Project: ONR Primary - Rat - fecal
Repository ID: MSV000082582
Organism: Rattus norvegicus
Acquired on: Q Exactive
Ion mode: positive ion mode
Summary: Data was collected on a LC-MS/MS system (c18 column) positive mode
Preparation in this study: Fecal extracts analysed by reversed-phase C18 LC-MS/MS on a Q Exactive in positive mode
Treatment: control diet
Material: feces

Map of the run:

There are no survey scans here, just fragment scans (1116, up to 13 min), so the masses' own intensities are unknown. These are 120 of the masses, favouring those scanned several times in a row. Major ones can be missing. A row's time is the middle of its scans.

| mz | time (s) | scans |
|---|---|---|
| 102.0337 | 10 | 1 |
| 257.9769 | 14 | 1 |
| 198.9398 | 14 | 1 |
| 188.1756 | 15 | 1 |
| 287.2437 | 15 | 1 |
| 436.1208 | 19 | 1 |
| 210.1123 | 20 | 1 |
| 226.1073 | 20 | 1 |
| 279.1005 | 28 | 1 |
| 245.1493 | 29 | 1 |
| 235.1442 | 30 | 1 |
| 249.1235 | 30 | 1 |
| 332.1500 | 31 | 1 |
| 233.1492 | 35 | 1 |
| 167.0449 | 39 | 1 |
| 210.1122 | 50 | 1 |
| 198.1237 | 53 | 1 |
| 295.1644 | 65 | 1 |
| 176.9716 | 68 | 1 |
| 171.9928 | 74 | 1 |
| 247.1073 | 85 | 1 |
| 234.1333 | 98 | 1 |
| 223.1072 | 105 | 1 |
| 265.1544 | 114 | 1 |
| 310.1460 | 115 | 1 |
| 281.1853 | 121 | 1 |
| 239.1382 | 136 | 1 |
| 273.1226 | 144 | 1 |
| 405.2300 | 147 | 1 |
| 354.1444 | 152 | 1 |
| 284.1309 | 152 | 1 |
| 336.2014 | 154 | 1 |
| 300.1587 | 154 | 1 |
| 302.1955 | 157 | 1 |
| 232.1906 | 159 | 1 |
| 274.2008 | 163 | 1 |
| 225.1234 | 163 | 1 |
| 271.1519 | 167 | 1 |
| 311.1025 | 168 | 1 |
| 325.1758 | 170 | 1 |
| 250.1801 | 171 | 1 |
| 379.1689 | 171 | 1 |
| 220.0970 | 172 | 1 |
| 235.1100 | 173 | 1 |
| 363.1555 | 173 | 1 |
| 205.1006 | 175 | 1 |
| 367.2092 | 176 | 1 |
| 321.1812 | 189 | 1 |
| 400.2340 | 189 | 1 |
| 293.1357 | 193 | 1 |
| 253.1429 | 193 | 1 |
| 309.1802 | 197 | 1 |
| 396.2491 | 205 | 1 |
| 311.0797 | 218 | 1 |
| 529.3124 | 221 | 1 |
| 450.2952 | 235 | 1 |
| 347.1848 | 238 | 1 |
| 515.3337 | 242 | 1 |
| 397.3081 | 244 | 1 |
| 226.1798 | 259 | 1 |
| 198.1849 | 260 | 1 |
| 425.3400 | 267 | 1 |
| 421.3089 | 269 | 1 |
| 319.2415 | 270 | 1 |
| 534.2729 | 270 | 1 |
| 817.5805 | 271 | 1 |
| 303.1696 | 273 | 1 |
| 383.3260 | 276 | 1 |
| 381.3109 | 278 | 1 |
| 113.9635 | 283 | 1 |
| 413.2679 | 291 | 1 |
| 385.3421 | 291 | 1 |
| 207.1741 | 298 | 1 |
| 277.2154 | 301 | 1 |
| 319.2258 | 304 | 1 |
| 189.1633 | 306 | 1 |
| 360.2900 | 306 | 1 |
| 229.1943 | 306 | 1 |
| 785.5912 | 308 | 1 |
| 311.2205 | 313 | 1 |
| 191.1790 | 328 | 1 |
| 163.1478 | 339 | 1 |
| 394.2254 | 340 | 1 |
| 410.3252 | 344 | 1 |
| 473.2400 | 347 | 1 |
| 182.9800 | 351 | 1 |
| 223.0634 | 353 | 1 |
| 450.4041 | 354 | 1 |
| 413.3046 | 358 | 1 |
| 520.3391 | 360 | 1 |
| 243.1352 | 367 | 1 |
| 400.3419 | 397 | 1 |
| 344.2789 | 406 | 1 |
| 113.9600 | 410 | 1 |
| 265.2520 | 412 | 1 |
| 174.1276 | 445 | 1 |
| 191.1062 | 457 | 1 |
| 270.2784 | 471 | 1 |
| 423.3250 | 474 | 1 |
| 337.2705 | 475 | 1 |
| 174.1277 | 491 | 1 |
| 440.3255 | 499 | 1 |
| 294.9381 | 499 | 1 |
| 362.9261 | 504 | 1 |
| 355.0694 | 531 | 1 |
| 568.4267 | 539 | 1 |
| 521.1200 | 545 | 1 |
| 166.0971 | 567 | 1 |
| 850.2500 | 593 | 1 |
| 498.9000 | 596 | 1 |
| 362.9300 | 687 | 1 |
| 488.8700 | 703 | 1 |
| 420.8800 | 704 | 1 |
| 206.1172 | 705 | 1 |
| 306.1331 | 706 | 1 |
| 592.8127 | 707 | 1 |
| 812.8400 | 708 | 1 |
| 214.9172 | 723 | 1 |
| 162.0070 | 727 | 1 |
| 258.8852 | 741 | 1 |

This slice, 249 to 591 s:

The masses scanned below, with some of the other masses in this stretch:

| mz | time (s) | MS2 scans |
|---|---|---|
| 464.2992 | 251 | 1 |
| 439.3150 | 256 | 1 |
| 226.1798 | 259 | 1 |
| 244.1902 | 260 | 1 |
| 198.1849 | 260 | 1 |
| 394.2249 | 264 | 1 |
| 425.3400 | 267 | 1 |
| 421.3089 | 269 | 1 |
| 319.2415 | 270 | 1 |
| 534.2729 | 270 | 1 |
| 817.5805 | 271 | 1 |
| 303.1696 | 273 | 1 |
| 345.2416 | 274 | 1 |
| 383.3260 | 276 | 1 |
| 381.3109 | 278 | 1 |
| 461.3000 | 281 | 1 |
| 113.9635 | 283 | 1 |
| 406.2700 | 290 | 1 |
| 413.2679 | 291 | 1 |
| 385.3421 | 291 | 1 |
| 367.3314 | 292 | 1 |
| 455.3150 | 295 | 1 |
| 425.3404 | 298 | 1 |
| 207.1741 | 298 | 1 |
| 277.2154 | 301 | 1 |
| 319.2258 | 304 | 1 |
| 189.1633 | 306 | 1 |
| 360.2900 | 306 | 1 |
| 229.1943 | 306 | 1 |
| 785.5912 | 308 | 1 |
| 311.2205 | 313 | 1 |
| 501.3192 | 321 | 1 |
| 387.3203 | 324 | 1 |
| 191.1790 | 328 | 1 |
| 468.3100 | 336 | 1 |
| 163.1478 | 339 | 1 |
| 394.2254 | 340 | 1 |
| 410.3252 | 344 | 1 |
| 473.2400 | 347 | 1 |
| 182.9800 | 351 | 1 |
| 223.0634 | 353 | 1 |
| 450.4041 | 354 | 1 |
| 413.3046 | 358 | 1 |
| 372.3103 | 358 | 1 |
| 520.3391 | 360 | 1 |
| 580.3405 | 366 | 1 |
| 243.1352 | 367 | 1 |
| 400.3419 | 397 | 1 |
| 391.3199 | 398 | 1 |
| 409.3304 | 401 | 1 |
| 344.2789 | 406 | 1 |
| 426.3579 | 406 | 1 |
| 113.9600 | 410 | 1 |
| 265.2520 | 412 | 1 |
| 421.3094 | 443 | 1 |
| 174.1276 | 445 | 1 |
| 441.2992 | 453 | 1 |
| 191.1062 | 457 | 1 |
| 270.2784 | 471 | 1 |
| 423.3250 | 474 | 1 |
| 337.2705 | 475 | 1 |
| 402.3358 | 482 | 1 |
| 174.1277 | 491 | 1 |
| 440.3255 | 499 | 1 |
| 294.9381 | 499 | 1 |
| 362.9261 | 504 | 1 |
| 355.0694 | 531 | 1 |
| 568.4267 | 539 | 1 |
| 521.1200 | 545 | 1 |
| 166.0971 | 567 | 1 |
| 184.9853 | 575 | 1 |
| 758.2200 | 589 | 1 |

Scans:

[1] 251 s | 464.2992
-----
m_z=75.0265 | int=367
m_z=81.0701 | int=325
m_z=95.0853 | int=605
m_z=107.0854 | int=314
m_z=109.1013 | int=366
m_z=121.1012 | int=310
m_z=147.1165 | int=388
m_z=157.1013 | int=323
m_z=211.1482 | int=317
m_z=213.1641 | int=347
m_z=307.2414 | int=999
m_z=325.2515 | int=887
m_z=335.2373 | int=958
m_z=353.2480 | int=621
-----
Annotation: C26H42NO6+; most likely C26H41NO6 as [M+H]+. No structure assigned. Class: Steroids and steroid derivatives.
Assigned peaks:
- 353.2480 = C24H33O2+
- 335.2373 = C24H31O+
- 325.2515 = C23H33O+
- 307.2414 = C23H31+
- 213.1641 = C16H21+
- 211.1482 = C16H19+
- 157.1013 = C12H13+
- 147.1165 = C11H15+
- 121.1012 = C9H13+
- 109.1013 = C8H13+
- 107.0854 = C8H11+
- 95.0853 = C7H11+
- 81.0701 = C6H9+
Structure candidates for C26H41NO6 [M+H]+, most likely first:
- CC(=CCC(=O)NCC(=O)O)C1CCC2C3C(O)C(O)C4CC(O)CCC4(C)C3CCC12C (in silico), p=0.11
- none of these, p=0.89

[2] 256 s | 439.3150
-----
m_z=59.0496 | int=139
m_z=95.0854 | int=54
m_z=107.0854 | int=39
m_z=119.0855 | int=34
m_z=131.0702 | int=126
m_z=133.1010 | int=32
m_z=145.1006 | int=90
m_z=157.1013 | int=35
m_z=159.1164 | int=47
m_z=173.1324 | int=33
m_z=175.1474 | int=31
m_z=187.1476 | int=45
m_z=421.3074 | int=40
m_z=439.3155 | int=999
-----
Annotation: Ion C24H43N2O5+; neutral C24H42N2O5, RDBE 5; structure open.
Assigned peaks:
- 439.3155 = precursor
- 421.3074 = C24H41N2O4+
- 187.1476 = C14H19+
- 175.1474 = C13H19+
- 173.1324 = C13H17+
- 159.1164 = C12H15+
- 157.1013 = C12H13+
- 145.1006 = C11H13+
- 133.1010 = C10H13+
- 131.0702 = C6H11O3+
- 119.0855 = C9H11+
- 107.0854 = C8H11+
- 95.0854 = C7H11+
- 59.0496 = C3H7O+

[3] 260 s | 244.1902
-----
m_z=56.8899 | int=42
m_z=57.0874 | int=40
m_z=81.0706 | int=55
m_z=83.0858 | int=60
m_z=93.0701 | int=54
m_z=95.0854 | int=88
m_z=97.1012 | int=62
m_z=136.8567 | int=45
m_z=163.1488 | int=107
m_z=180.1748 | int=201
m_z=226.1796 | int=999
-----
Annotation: C13H26NO3+; most likely C13H25NO3 as [M+H]+. No structure assigned. Class: Fatty Acyls.
Assigned peaks:
- 226.1796 = C13H24NO2+
- 180.1748 = C12H22N+
- 163.1488 = C12H19+
- 97.1012 = C7H13+
- 95.0854 = C7H11+
- 93.0701 = C7H9+
- 83.0858 = C6H11+
- 81.0706 = C6H9+
Structure candidates for C13H25NO3 [M+H]+, most likely first:
- 13-amino-13-oxotridecanoic acid, NC(=O)CCCCCCCCCCCC(=O)O (in silico), p=0.21
- none of these, p=0.79

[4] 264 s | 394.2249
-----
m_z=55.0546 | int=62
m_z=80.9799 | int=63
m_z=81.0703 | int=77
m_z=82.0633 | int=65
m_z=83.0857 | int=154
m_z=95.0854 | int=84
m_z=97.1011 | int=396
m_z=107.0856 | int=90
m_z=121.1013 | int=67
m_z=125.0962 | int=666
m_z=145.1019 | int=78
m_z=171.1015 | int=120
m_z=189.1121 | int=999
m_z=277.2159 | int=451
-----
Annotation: Ion formula probably C18H36NO6S+. Another ion of the same compound would help confirm this.
Assigned peaks:
- 189.1121 = C9H17O4+
- 171.1015 = C9H15O3+
- 145.1019 = C11H13+
- 125.0962 = C8H13O+
- 121.1013 = C9H13+
- 107.0856 = C8H11+
- 97.1011 = C7H13+
- 95.0854 = C7H11+
- 83.0857 = C6H11+
- 81.0703 = C6H9+
- 80.9799 = C4HS+
- 55.0546 = C4H7+

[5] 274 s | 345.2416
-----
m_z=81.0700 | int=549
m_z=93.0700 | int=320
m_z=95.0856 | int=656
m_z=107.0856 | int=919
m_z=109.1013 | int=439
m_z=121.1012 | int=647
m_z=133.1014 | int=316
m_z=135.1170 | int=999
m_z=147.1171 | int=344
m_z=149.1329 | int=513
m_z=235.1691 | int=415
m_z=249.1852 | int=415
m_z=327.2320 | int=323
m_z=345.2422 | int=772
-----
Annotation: Level 3: related to FA 22:5, with +O -H2 (+13.9793 Da). Ion C22H33O3+, neutral C22H32O3. The formula is firmer than the structure.
Assigned peaks:
- 345.2422 = precursor
- 327.2320 = C22H31O2+
- 249.1852 = C16H25O2+
- 235.1691 = C15H23O2+
- 149.1329 = C11H17+
- 147.1171 = C11H15+
- 135.1170 = C10H15+
- 133.1014 = C10H13+
- 121.1012 = C9H13+
- 109.1013 = C8H13+
- 107.0856 = C8H11+
- 95.0856 = C7H11+
- 93.0700 = C7H9+
- 81.0700 = C6H9+

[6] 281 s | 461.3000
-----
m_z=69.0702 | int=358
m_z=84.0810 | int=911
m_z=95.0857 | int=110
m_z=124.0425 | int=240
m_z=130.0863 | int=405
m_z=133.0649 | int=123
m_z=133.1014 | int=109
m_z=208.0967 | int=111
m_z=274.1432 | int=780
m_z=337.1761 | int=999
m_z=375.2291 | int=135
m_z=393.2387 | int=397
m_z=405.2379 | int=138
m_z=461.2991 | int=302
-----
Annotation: C26H41N2O5+; most likely C26H40N2O5 as [M+H]+. No structure assigned.
Assigned peaks:
- 461.2991 = precursor
- 405.2379 = C22H33N2O5+
- 393.2387 = C21H33N2O5+
- 375.2291 = C21H31N2O4+
- 337.1761 = C17H25N2O5+
- 274.1432 = C16H20NO3+
- 208.0967 = C11H14NO3+
- 133.1014 = C10H13+
- 133.0649 = C9H9O+
- 130.0863 = C6H12NO2+
- 95.0857 = C7H11+
- 84.0810 = C5H10N+
- 69.0702 = C5H9+

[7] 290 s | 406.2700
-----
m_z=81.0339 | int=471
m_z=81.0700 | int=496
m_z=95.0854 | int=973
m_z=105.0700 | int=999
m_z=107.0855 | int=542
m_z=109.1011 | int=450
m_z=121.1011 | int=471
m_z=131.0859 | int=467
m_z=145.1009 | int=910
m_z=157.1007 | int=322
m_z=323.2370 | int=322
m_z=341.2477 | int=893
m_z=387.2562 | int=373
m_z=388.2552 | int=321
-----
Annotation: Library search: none. Candidate ion formulas, none certain: C22H36N3O4+, score 0.19. Small ions: 157.1007 C12H13+, 145.1009 C11H13+, 131.0859 C10H11+, 121.1011 C9H13+, 109.1011 C8H13+, 107.0855 C8H11+, 105.0700 C8H9+, 95.0854 C7H11+, 81.0700 C6H9+, 81.0339 C5H5O+.

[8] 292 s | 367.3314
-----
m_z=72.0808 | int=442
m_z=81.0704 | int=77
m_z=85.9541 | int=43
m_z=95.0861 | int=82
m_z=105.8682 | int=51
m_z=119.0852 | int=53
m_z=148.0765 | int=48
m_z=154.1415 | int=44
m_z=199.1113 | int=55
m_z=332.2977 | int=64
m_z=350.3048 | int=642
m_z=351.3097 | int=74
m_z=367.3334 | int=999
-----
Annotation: Composition C22H43N2O2+; not identified further.
Assigned peaks:
- 367.3334 = precursor
- 350.3048 = C22H40NO2+
- 148.0765 = C9H10NO+
- 119.0852 = C9H11+
- 95.0861 = C7H11+
- 81.0704 = C6H9+
- 72.0808 = C4H10N+

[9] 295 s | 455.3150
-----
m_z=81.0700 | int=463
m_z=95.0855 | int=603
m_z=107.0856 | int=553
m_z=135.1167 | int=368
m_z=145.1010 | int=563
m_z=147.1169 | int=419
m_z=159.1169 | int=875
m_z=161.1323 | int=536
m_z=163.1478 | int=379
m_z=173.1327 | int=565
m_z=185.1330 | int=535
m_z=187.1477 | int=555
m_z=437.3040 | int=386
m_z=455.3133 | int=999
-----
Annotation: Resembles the [M+H-H2O]+ spectrum of Asiatic Acid (CC1CCC2(C(=O)O)CCC3(C)C(=CCC4C5(C)CC(O)C(O)C(C)(CO)C5CCC43C)C2C1C, m/z 471.3469); the precursor differs by -CH4. That gives C29H43O4+. The scaffold is a hypothesis.
Assigned peaks:
- 455.3133 = precursor
- 437.3040 = C29H41O3+
- 187.1477 = C14H19+
- 185.1330 = C14H17+
- 173.1327 = C13H17+
- 163.1478 = C12H19+
- 161.1323 = C12H17+
- 159.1169 = C12H15+
- 147.1169 = C11H15+
- 145.1010 = C11H13+
- 135.1167 = C10H15+
- 107.0856 = C8H11+
- 95.0855 = C7H11+
- 81.0700 = C6H9+

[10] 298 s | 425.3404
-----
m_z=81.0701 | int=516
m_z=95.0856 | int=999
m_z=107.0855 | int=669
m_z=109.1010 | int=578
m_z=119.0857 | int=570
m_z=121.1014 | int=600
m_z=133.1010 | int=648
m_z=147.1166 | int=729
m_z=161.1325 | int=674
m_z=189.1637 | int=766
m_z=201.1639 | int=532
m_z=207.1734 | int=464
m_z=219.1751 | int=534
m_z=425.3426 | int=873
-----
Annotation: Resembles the [M+H]+ spectrum of a known compound (CC(=CCCC(C)C1CCC2(C)C3=CCC4C(C)(C)C(=O)CCC4(C)C3CCC12C)C(=O)O, m/z 455.3520); the precursor differs by -CH2O. Ion C29H45O2+, neutral C29H44O2. The formula is firmer than the structure.
Assigned peaks:
- 425.3426 = precursor
- 219.1751 = C15H23O+
- 207.1734 = C14H23O+
- 201.1639 = C15H21+
- 189.1637 = C14H21+
- 161.1325 = C12H17+
- 147.1166 = C11H15+
- 133.1010 = C10H13+
- 121.1014 = C9H13+
- 119.0857 = C9H11+
- 109.1010 = C8H13+
- 107.0855 = C8H11+
- 95.0856 = C7H11+
- 81.0701 = C6H9+

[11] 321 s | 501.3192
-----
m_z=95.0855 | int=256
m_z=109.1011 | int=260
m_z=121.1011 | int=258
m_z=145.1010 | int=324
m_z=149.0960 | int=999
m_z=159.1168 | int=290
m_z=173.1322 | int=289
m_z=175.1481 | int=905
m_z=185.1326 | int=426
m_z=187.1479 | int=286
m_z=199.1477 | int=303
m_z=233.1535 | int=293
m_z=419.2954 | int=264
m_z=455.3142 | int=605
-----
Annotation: Composition C30H45O6+; not identified further.
Assigned peaks:
- 455.3142 = C29H43O4+
- 419.2954 = C29H39O2+
- 233.1535 = C15H21O2+
- 199.1477 = C15H19+
- 187.1479 = C14H19+
- 185.1326 = C14H17+
- 175.1481 = C13H19+
- 173.1322 = C13H17+
- 159.1168 = C12H15+
- 149.0960 = C10H13O+
- 145.1010 = C11H13+
- 121.1011 = C9H13+
- 109.1011 = C8H13+
- 95.0855 = C7H11+

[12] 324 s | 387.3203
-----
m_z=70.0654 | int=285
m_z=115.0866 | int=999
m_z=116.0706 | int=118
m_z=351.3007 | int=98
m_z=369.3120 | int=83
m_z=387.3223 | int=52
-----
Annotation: Level 3: C21H42N2O4 | [M+H]+ | 3-hydroxyhexadecanoyl ornithine or isomer | O=C(O)C(CCCN)NC(=O)CC(O)CCCCCCCCCCCCC Could also be (3-hydroxypentadecanoyl)lysine.
Assigned peaks:
- 387.3223 = precursor
- 369.3120 = C21H41N2O3+
- 351.3007 = C21H39N2O2+
- 116.0706 = C5H10NO2+
- 115.0866 = C5H11N2O+
- 70.0654 = C4H8N+

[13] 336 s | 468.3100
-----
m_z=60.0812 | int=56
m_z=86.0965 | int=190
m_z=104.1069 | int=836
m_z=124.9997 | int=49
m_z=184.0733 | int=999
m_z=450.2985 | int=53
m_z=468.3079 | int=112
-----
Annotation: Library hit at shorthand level: LPC 14:0 | C22H47NO7P | [M]+.
Assigned peaks:
- 468.3079 = precursor
- 450.2985 = C22H45NO6P+
- 184.0733 = C5H15NO4P+
- 124.9997 = C2H6O4P+
- 104.1069 = C5H14NO+
- 86.0965 = C5H12N+
- 60.0812 = C3H10N+

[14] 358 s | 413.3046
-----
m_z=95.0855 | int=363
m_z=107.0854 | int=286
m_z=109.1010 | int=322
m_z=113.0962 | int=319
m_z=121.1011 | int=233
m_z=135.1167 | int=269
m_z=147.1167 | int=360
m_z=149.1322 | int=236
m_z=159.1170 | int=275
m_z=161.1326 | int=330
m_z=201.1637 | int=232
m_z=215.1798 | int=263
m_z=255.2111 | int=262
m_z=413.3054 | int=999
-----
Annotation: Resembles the [M+H-2H2O]+ spectrum of a known compound (CC(CCC(O)C(C)C(=O)O)C1CCC2C3C(O)CC4CC(O)CCC4(C)C3CCC12C, m/z 415.3207); the precursor differs by -H2. That gives C27H41O3+. The scaffold is a hypothesis.
Assigned peaks:
- 413.3054 = precursor
- 255.2111 = C19H27+
- 215.1798 = C16H23+
- 201.1637 = C15H21+
- 161.1326 = C12H17+
- 159.1170 = C12H15+
- 149.1322 = C11H17+
- 147.1167 = C11H15+
- 135.1167 = C10H15+
- 121.1011 = C9H13+
- 109.1010 = C8H13+
- 107.0854 = C8H11+
- 95.0855 = C7H11+

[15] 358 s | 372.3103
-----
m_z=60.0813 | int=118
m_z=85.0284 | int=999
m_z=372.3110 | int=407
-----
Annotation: Composition C21H42NO4+; not identified further.
Assigned peaks:
- 372.3110 = precursor
- 85.0284 = C4H5O2+
- 60.0813 = C3H10N+

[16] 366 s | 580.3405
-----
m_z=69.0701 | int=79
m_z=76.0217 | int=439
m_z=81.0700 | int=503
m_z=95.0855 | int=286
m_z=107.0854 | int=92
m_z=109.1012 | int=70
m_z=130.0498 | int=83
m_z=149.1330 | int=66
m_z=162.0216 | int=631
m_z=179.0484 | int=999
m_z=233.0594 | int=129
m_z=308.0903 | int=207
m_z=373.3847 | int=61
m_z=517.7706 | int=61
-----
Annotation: C30H50N3O6S+; most likely C30H49N3O6S as [M+H]+. No structure assigned.
Assigned peaks:
- 162.0216 = C5H8NO3S+
- 149.1330 = C11H17+
- 130.0498 = C5H8NO3+
- 109.1012 = C8H13+
- 107.0854 = C8H11+
- 95.0855 = C7H11+
- 81.0700 = C6H9+
- 76.0217 = C2H6NS+
- 69.0701 = C5H9+
Structure candidates for C30H49N3O6S [M+H]+, most likely first:
- CC(C)=CCCC(C)=CCCC(C)=CCCC(C)=CCSCC(NC(=O)CCC(N)C(=O)O)C(=O)NCC(=O)O, p=0.47
- CC(C)=CCCC(C)=CCCC(C)=CCCC(C)=CCNC(CCC(=O)NC(CS)C(=O)NCC(=O)O)C(=O)O, p=0.14
- none of these, p=0.39

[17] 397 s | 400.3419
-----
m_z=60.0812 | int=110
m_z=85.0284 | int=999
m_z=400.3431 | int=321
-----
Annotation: Composition C23H46NO4+; not identified further. Class: Fatty Acyls.
Assigned peaks:
- 400.3431 = precursor
- 85.0284 = C4H5O2+
- 60.0812 = C3H10N+

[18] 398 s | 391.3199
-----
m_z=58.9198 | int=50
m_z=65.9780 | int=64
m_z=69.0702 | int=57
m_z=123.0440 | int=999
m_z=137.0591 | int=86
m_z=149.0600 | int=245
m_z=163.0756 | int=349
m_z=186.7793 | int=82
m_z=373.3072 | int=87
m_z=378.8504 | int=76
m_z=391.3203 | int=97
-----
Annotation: Composition C25H43O3+; not identified further.
Assigned peaks:
- 391.3203 = precursor
- 163.0756 = C10H11O2+
- 149.0600 = C9H9O2+
- 137.0591 = C8H9O2+
- 123.0440 = C7H7O2+
- 69.0702 = C5H9+
Structure candidates for C25H42O3 [M+H]+, most likely first:
- 1-(3,5-dihydroxyphenyl)nonadecan-2-one, CCCCCCCCCCCCCCCCCC(=O)Cc1cc(O)cc(O)c1, p=0.10
- OCCCCCCCCCCC=CCCCCCCCc1cc(O)cc(O)c1 (in silico), p=0.03
- none of these, p=0.87

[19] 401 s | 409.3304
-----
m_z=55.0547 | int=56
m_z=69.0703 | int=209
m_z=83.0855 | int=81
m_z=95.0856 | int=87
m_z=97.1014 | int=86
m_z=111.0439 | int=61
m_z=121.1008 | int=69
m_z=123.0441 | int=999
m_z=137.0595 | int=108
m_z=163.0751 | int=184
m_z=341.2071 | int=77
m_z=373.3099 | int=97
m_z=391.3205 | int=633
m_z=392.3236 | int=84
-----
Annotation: C25H45O4+; most likely C25H44O4 as [M+H]+. No structure assigned.
Assigned peaks:
- 391.3205 = C25H43O3+
- 373.3099 = C25H41O2+
- 163.0751 = C10H11O2+
- 137.0595 = C8H9O2+
- 123.0441 = C7H7O2+
- 121.1008 = C9H13+
- 111.0439 = C6H7O2+
- 97.1014 = C7H13+
- 95.0856 = C7H11+
- 83.0855 = C6H11+
- 69.0703 = C5H9+
- 55.0547 = C4H7+

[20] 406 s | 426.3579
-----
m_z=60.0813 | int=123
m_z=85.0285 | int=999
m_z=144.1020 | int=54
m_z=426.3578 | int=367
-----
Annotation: Composition C25H48NO4+; not identified further. Class: Fatty Acyls.
Assigned peaks:
- 426.3578 = precursor
- 144.1020 = C7H14NO2+
- 85.0285 = C4H5O2+
- 60.0813 = C3H10N+

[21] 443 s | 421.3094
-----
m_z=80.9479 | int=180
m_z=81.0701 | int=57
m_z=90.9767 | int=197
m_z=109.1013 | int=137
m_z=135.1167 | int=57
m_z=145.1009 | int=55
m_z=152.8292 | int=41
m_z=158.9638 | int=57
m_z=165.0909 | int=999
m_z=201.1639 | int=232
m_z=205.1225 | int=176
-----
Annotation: Composition C29H41O2+; not identified further.
Assigned peaks:
- 205.1225 = C13H17O2+
- 201.1639 = C15H21+
- 165.0909 = C10H13O2+
- 145.1009 = C11H13+
- 135.1167 = C10H15+
- 109.1013 = C8H13+
- 81.0701 = C6H9+
Structure candidates, most likely first:
- CC(C)=CCCC(C)=CC=CC(C)=CC=CC1(C)CCc2c(C)c(O)c(C)c(C)c2O1 as [M+H]+, p=0.19
- COc1cc(C)c(OC)c(CC=C(C)CC(O)C=C(C)CCC=C(C)C(O)CC=C(C)C)c1 as [M+H-2H2O]+ (in silico), p=0.08
- none of these, p=0.73

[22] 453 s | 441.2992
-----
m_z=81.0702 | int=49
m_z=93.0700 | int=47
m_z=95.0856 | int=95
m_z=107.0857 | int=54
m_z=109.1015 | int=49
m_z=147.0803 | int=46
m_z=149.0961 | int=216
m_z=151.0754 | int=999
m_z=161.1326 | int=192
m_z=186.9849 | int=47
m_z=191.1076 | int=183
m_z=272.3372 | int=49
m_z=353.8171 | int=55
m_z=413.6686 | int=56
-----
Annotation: [M+H]+ of C28H40O4; a weak lead is 13'-carboxy-gamma-tocotrienol, CC(=CCCC(C)=CCCC1(C)CCc2cc(O)c(C)c(C)c2O1)CCC=C(C)C(=O)O or something close to it. Class: Prenol lipids.
Assigned peaks:
- 191.1076 = C12H15O2+
- 161.1326 = C12H17+
- 151.0754 = C9H11O2+
- 149.0961 = C10H13O+
- 147.0803 = C10H11O+
- 109.1015 = C8H13+
- 107.0857 = C8H11+
- 95.0856 = C7H11+
- 93.0700 = C7H9+
- 81.0702 = C6H9+
Structure candidates for C28H40O4 [M+H]+, most likely first:
- 13'-carboxy-gamma-tocotrienol, CC(=CCCC(C)=CCCC1(C)CCc2cc(O)c(C)c(C)c2O1)CCC=C(C)C(=O)O, p=0.41
- CC(=CCCC(C)=CCCC1(C)CCc2c(C)c(O)cc(C)c2O1)CCC=C(C)C(=O)O, p=0.05
- none of these, p=0.54

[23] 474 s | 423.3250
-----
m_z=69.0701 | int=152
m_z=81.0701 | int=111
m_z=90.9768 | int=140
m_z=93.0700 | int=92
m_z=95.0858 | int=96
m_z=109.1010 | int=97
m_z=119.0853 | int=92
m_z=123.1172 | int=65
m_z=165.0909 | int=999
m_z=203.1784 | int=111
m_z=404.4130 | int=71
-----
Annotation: Composition C29H43O2+; not identified further.
Assigned peaks:
- 165.0909 = C10H13O2+
- 123.1172 = C9H15+
- 119.0853 = C9H11+
- 109.1010 = C8H13+
- 95.0858 = C7H11+
- 93.0700 = C7H9+
- 81.0701 = C6H9+
- 69.0701 = C5H9+
Structure candidates, most likely first:
- CC(C)=CCCC(C)=CC=CC(C)=CCCC1(C)CCc2c(C)c(O)c(C)c(C)c2O1 as [M+H]+, p=0.11
- Vatiquinone, CC(C)=CCCC(C)=CCCC(C)=CCCC(C)(O)CCC1=C(C)C(=O)C(C)=C(C)C1=O as [M+H-H2O]+, p=0.11
- none of these, p=0.78

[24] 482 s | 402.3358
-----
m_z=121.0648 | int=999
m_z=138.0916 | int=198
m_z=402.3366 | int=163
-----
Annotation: C26H44NO2+; most likely C26H43NO2 as [M+H]+. No structure assigned.
Assigned peaks:
- 402.3366 = precursor
- 138.0916 = C8H12NO+
- 121.0648 = C8H9O+

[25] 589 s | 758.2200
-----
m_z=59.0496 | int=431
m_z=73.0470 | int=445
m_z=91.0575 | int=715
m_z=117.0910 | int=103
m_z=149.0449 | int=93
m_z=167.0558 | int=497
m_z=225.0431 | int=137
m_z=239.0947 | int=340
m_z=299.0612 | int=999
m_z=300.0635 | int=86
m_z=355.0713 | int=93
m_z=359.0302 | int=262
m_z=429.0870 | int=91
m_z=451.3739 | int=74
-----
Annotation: Likely siloxane background ion.

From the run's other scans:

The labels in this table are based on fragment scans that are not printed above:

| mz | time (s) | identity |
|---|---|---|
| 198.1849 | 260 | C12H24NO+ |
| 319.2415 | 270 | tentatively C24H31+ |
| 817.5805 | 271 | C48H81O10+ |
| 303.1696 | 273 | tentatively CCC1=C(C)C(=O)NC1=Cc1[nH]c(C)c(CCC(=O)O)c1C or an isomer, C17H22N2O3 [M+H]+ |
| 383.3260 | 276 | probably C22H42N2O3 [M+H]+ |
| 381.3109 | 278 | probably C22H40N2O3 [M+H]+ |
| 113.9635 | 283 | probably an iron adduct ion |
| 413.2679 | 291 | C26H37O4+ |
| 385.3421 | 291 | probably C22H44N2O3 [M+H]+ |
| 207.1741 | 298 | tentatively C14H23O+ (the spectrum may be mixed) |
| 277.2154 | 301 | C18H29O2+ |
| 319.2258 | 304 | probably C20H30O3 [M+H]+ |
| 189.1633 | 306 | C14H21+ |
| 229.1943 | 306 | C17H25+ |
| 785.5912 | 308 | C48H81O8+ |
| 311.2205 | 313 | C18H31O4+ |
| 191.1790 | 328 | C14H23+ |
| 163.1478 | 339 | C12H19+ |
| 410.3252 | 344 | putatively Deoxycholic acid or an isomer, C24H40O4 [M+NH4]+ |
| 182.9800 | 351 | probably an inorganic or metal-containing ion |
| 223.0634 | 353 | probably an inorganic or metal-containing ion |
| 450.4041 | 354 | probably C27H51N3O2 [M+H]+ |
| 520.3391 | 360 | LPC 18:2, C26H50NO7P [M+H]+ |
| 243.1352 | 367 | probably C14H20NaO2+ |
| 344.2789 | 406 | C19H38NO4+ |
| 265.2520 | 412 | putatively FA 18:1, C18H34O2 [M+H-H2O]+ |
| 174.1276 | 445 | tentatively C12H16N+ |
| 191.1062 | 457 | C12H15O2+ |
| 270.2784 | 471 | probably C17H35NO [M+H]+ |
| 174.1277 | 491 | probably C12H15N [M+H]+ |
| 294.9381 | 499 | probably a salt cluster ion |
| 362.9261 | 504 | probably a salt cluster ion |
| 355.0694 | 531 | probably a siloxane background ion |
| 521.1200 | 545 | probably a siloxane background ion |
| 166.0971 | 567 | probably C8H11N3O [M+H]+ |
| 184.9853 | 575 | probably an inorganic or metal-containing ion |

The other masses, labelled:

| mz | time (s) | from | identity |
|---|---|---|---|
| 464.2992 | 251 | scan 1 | probably C26H41NO6 [M+H]+ |
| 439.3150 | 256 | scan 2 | C24H43N2O5+ |
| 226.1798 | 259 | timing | probably [M+H-H2O]+ of the molecule that gives 244.1902 (C13H25NO3) |
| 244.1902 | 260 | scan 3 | probably C13H25NO3 [M+H]+ |
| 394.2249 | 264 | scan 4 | tentatively C18H36NO6S+ |
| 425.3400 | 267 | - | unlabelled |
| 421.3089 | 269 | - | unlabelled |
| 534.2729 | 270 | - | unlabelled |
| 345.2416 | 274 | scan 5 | C22H33O3+ |
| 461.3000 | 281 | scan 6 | probably C26H40N2O5 [M+H]+ |
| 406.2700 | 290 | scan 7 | unlabelled |
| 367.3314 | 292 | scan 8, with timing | probably [M+H-H2O]+ of the molecule that gives 385.3421 (C22H44N2O3) |
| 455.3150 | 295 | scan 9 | C29H43O4+ |
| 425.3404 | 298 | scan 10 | probably C29H44O2 [M+H]+ |
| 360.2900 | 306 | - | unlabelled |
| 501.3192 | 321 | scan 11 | C30H45O6+ |
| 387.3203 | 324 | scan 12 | tentatively 3-hydroxyhexadecanoyl ornithine or an isomer, C21H42N2O4 [M+H]+ |
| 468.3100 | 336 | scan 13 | putatively LPC 14:0, C22H47NO7P [M]+ |
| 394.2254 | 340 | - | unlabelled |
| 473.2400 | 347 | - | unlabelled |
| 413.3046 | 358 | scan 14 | C27H41O3+ |
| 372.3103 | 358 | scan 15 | C21H42NO4+ |
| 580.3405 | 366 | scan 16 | probably C30H49N3O6S [M+H]+ |
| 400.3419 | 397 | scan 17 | C23H46NO4+ |
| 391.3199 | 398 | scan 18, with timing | probably [M+H-H2O]+ of the molecule that gives 409.3304 (C25H44O4) |
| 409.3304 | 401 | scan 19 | probably C25H44O4 [M+H]+ |
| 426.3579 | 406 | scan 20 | C25H48NO4+ |
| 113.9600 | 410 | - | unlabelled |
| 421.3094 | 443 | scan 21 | C29H41O2+ |
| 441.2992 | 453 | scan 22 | tentatively 13'-carboxy-gamma-tocotrienol or an isomer, C28H40O4 [M+H]+ |
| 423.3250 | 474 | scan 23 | C29H43O2+ |
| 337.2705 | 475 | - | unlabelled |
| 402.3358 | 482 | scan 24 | probably C26H43NO2 [M+H]+ |
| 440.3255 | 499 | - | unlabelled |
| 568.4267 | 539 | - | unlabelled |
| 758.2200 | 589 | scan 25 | probably a siloxane background ion |

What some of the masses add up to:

- At 260 s, 2 masses probably come from one molecule, C13H25NO3: 244.1902 [M+H]+ and 226.1798 [M+H-H2O]+.
- At 291 s, 2 masses probably come from one molecule, C22H44N2O3: 385.3421 [M+H]+ and 367.3314 [M+H-H2O]+.
- At 401 s, 2 masses probably come from one molecule, C25H44O4: 409.3304 [M+H]+ and 391.3199 [M+H-H2O]+.